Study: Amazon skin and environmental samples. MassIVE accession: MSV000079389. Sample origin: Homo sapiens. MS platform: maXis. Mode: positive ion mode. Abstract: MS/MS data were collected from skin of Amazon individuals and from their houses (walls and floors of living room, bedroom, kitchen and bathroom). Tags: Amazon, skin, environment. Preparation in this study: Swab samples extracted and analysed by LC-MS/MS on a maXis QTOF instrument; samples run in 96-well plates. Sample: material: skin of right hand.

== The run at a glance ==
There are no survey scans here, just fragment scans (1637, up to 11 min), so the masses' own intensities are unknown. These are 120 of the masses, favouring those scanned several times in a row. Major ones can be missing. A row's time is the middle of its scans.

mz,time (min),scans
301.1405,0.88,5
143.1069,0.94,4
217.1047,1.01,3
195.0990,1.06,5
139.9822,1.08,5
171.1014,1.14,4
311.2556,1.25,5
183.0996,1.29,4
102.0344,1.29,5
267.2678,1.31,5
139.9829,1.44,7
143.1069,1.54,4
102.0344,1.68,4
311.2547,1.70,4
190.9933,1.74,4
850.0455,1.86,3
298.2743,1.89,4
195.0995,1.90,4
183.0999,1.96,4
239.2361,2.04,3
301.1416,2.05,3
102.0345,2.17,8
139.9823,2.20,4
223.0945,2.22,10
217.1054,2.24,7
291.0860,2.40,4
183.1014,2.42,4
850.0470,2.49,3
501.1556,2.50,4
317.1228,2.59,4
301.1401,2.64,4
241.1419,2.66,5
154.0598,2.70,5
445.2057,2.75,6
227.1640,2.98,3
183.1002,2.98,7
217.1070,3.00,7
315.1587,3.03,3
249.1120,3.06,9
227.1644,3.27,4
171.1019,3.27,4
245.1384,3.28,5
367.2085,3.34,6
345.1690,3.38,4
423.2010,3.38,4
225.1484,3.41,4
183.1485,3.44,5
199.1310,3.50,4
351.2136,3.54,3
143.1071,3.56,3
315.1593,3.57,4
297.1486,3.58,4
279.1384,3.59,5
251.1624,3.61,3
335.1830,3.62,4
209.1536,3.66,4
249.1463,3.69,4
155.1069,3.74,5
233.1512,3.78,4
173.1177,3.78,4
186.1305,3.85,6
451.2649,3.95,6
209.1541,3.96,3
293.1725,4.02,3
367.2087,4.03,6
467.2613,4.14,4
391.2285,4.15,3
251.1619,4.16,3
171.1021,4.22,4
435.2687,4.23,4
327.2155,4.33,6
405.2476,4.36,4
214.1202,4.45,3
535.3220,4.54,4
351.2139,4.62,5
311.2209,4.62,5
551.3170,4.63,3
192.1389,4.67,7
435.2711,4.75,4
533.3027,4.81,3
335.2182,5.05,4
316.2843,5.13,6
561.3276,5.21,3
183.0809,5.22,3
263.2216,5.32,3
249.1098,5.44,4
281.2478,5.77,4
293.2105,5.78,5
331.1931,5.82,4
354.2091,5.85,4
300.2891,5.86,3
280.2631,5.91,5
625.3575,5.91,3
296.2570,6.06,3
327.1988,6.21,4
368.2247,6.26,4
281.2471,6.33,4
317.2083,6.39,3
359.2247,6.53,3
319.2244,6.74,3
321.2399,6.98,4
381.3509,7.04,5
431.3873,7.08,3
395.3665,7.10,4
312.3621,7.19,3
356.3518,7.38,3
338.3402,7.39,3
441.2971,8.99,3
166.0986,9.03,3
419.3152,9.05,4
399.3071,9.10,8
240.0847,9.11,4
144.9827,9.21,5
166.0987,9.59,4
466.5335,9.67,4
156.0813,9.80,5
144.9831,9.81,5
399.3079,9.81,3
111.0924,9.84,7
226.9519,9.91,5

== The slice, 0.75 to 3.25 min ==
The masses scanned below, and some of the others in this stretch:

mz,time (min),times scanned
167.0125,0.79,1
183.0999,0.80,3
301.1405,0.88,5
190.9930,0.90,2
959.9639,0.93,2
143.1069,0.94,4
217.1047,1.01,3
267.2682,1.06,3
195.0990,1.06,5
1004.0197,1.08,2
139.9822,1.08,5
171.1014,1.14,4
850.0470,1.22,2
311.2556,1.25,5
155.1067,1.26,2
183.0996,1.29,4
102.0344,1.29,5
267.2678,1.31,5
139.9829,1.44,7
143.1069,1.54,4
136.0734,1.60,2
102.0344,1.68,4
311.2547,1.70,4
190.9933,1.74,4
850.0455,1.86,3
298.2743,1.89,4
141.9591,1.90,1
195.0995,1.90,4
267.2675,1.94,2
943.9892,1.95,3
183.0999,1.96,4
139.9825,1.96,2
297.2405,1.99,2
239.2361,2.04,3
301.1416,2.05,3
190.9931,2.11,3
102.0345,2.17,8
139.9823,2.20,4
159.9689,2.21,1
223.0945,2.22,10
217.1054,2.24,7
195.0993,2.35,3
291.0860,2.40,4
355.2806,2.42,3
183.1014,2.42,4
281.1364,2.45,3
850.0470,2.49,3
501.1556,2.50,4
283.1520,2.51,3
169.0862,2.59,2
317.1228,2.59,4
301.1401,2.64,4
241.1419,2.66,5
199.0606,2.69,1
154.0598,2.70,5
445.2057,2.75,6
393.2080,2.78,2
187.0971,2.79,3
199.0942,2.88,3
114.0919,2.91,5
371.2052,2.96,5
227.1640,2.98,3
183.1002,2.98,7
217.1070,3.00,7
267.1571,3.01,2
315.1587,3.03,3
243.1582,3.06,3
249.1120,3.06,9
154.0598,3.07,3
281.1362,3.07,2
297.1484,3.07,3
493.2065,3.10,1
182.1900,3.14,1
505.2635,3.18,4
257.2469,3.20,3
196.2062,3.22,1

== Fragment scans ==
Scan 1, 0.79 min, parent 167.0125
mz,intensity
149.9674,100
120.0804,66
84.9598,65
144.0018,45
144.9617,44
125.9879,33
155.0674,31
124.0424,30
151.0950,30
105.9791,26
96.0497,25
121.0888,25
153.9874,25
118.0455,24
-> Unknown.

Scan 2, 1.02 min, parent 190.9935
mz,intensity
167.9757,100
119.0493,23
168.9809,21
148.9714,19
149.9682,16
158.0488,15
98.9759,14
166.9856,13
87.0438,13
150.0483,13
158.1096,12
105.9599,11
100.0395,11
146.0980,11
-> Not annotated.

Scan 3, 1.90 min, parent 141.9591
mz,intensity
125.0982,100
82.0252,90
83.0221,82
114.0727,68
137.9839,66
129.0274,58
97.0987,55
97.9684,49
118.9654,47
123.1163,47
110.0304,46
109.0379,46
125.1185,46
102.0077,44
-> Precursor loses CO2 to 97.9684.

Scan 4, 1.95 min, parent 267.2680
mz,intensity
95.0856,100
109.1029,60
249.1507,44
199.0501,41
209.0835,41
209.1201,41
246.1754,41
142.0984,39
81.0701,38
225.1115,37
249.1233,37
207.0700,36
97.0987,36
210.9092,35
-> Ion formula C18H35O+; adduct and structure open. Some main peaks are unassigned, so the spectrum may be mixed.

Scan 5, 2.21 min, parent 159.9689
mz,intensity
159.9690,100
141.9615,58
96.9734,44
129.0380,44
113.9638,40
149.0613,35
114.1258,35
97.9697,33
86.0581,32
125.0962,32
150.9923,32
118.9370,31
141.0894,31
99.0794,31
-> Ion formula probably C4H2NO4S+. This spectrum alone may not be enough to confirm it. Some main peaks are unassigned, so the spectrum may be mixed.

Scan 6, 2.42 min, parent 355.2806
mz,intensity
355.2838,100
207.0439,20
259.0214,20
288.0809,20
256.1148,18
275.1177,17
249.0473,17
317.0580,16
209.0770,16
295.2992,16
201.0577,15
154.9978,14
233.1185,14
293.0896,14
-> Unassigned.

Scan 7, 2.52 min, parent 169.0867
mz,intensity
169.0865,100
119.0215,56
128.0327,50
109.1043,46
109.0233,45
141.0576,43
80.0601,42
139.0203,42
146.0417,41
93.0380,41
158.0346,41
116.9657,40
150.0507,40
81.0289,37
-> Ion formula probably C9H13O3+. Some main peaks are unassigned, so the spectrum may be mixed.

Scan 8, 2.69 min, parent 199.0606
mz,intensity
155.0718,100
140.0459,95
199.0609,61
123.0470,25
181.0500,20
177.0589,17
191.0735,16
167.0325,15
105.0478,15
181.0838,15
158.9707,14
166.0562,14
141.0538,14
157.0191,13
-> Ion formula C9H11O5+; adduct and structure open.

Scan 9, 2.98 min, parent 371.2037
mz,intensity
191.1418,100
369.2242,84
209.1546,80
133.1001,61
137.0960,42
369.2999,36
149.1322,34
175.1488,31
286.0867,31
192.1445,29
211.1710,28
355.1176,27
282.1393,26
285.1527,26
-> Fragments with one fitting formula: 149.1322 C11H17+.

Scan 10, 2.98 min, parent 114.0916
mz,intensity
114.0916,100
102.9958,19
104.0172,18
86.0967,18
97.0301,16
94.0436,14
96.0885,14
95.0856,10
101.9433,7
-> C6H12NO+; most likely C6H11NO as [M+H]+. No structure assigned.

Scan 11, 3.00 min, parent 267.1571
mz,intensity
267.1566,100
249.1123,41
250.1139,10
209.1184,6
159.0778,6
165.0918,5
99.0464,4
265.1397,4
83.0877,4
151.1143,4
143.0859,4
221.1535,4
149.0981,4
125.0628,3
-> Ion formula C13H24NaO4+; adduct and structure open. This scan alone may not settle the call.

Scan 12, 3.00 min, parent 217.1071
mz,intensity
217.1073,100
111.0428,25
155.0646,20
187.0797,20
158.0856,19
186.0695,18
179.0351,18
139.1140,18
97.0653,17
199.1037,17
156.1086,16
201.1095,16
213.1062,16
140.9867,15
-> Fragments with one fitting formula: 97.0653 C6H9O+.

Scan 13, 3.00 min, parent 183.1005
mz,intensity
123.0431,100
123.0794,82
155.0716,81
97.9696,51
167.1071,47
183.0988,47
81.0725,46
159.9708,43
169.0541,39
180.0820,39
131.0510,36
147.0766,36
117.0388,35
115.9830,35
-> Ion formula C10H15O3+; adduct and structure open. This scan alone may not settle the call. Some main peaks are unassigned, so the spectrum may be mixed.

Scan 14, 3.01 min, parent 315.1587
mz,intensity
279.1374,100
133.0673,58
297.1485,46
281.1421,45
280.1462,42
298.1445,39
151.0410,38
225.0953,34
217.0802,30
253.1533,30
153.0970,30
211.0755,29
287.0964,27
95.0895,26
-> Ion formula probably C19H23O4+. Some main peaks are unassigned, so the spectrum may be mixed.

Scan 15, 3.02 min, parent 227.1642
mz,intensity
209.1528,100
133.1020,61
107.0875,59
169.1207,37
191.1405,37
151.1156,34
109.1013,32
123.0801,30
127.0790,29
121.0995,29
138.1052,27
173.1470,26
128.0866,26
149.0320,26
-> Ion formula C13H23O3+; adduct and structure open. Some main peaks are unassigned, so the spectrum may be mixed.

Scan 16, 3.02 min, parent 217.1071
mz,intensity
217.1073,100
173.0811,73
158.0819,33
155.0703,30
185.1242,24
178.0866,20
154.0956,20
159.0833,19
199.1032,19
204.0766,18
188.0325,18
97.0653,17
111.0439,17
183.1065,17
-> Ion formula probably C10H17O5+. This scan alone may not settle the call. Some main peaks are unassigned, so the spectrum may be mixed.

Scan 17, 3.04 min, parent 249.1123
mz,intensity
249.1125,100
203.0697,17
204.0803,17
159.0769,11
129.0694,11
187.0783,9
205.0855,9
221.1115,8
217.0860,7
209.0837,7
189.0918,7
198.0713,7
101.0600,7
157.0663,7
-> Ion formula C14H17O4+; adduct and structure open.

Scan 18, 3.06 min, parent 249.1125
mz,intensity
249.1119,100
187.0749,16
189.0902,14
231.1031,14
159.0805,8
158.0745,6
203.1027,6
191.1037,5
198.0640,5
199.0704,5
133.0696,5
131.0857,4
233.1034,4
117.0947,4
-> Ion formula C14H17O4+; adduct and structure open.

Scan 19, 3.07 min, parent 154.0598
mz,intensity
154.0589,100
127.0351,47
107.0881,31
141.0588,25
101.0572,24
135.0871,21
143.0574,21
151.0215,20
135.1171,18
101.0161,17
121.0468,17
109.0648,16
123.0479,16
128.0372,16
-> No annotation.

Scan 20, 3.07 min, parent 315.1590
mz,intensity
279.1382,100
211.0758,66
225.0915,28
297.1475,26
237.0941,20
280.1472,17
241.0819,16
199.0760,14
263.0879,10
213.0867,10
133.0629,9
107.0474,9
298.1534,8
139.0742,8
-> [M+H]+ of C19H22O4; a weak lead is Oc1ccc2cc1Oc1ccc(cc1)CCC(O)CC(O)CC2 or something close to it. Confidence 0.50.
Ranked candidates for C19H22O4 [M+H]+: Oc1ccc2cc1Oc1ccc(cc1)CCC(O)CC(O)CC2 (0.32) | Oc1ccc2cc1Oc1ccc(cc1)CCCCC(O)C(O)C2 (in silico) (0.04) | Oc1ccc2cc1Oc1ccc(cc1)C(O)CCCC(O)CC2 (0.04) | Oc1ccc2cc1Oc1ccc(cc1)C(O)CC(O)CCCC2 (0.03) | none of these (0.57)
Peaks: 297.1475 C19H21O3+ | 280.1472 C19H20O2+• | 279.1382 C19H19O2+ | 225.0915 C15H13O2+ | 211.0758 C14H11O2+ | 199.0760 C13H11O2+

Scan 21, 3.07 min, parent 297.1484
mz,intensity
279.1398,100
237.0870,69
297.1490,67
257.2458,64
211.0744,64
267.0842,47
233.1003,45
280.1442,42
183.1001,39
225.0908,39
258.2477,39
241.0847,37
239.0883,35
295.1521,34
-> Ion formula probably C19H21O3+. Some main peaks are unassigned, so the spectrum may be mixed.

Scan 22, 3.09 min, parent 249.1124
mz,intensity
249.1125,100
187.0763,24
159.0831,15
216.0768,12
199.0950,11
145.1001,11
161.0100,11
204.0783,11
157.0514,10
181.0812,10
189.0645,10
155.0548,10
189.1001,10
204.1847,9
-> Ion formula C14H17O4+; adduct and structure open.

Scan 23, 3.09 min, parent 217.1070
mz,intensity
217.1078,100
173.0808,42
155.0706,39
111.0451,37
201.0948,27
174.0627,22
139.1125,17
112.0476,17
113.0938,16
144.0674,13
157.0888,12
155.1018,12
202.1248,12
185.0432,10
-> Ion formula probably C10H17O5+.

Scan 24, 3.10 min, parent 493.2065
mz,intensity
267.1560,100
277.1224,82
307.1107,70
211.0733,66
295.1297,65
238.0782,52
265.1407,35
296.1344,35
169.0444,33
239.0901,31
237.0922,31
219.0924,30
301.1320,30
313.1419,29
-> Ion formula C25H33O10+; adduct and structure open. This scan alone may not settle the call. Some main peaks are unassigned, so the spectrum may be mixed.

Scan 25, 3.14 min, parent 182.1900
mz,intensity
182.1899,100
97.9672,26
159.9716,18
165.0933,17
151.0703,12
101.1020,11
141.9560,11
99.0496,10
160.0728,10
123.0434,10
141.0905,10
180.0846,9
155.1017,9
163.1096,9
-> Ion formula probably C12H24N+.

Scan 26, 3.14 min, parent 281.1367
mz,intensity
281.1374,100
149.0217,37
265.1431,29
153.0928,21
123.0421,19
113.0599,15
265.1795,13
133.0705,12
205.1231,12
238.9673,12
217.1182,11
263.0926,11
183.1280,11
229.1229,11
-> Ion formula probably C15H21O5+. This scan alone may not settle the call.

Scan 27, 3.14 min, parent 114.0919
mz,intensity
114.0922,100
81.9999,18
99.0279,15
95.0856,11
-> Ion formula probably C6H12NO+.

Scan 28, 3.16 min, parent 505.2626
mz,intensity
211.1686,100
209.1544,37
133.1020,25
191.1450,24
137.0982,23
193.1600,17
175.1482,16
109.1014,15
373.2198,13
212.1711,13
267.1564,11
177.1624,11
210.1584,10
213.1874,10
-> C24H41O11+; most likely C24H40O11 as [M+H]+. No structure assigned. Confidence 0.82.
Peaks: 373.2198 C19H33O7+ | 211.1686 C13H23O2+ | 209.1544 C13H21O2+ | 193.1600 C13H21O+ | 175.1482 C13H19+ | 133.1020 C10H13+ | 109.1014 C8H13+

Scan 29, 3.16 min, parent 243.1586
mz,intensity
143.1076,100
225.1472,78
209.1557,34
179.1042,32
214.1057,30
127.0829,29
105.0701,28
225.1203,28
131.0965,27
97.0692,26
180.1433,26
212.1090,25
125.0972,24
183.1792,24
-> Ion formula probably C13H23O4+. Some main peaks are unassigned, so the spectrum may be mixed.

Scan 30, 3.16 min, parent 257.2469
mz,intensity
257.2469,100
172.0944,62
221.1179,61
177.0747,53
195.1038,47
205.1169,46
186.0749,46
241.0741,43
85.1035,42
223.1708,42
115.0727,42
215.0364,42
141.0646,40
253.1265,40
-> Ion formula probably C16H33O2+. This scan alone may not settle the call. Some main peaks are unassigned, so the spectrum may be mixed.

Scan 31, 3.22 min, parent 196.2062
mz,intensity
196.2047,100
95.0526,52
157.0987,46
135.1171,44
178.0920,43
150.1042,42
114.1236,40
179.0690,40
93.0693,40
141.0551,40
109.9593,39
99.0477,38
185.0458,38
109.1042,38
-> Ion formula probably C13H26N+. Some main peaks are unassigned, so the spectrum may be mixed.

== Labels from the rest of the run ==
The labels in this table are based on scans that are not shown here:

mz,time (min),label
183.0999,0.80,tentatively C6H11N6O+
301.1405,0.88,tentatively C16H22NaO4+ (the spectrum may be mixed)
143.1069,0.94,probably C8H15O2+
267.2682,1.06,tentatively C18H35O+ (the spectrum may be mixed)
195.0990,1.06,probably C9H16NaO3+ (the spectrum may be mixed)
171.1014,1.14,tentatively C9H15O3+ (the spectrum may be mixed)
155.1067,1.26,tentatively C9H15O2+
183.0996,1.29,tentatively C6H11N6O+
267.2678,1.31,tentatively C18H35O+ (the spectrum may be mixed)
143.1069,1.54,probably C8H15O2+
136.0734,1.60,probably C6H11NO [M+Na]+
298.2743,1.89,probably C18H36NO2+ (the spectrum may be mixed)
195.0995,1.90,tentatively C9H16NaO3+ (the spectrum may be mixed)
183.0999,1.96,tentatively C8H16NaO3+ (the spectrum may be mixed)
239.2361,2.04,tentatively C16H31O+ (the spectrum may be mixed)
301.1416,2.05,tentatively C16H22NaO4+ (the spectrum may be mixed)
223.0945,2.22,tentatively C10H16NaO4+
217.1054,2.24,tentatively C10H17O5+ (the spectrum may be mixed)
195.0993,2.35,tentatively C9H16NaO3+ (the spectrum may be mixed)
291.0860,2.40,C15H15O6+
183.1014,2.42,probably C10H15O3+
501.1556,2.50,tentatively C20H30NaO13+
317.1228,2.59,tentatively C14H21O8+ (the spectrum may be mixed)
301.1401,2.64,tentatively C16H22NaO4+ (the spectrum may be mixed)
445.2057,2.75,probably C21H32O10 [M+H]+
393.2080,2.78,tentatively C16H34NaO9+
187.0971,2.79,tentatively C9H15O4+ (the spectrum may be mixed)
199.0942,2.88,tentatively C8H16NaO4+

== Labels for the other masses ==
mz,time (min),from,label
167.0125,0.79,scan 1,unknown
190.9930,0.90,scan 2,unknown
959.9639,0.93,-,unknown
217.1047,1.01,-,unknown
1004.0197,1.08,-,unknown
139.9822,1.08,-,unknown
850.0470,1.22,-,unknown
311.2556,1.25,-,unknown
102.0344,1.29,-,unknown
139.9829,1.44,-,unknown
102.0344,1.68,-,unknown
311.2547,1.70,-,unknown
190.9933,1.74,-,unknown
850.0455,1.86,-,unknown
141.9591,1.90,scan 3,unknown
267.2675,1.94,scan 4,probably C18H35O+ (the spectrum may be mixed)
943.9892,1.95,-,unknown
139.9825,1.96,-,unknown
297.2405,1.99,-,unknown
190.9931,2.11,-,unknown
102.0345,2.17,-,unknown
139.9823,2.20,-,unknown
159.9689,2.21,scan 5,tentatively C4H2NO4S+ (the spectrum may be mixed)
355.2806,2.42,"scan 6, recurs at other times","unknown (perhaps background, or a peak's tail)"
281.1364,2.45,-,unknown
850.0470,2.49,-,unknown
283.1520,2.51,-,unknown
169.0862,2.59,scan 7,tentatively C9H13O3+ (the spectrum may be mixed)
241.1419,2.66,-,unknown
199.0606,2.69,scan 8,probably C9H11O5+
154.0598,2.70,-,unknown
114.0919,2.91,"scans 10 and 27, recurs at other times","probably C6H11NO [M+H]+ (perhaps background, or a peak's tail)"
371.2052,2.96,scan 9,unknown
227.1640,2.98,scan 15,probably C13H23O3+ (the spectrum may be mixed)
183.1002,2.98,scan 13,probably C10H15O3+ (the spectrum may be mixed)
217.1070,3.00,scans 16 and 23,tentatively C10H17O5+ (the spectrum may be mixed)
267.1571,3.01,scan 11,probably C13H24NaO4+
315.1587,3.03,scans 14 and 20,"tentatively Oc1ccc2cc1Oc1ccc(cc1)CCC(O)CC(O)CC2 or an isomer, C19H22O4 [M+H]+"
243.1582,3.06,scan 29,tentatively C13H23O4+ (the spectrum may be mixed)
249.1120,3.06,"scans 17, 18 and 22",probably C14H17O4+
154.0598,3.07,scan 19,unknown
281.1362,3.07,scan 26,tentatively C15H21O5+
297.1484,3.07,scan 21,tentatively C19H21O3+ (the spectrum may be mixed)
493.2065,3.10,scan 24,probably C25H33O10+ (the spectrum may be mixed)
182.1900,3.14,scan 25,tentatively C12H24N+
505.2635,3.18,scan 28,probably C24H40O11 [M+H]+
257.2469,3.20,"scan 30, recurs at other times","tentatively C16H33O2+ (the spectrum may be mixed) (perhaps background, or a peak's tail)"
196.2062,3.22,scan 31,tentatively C13H26N+ (the spectrum may be mixed)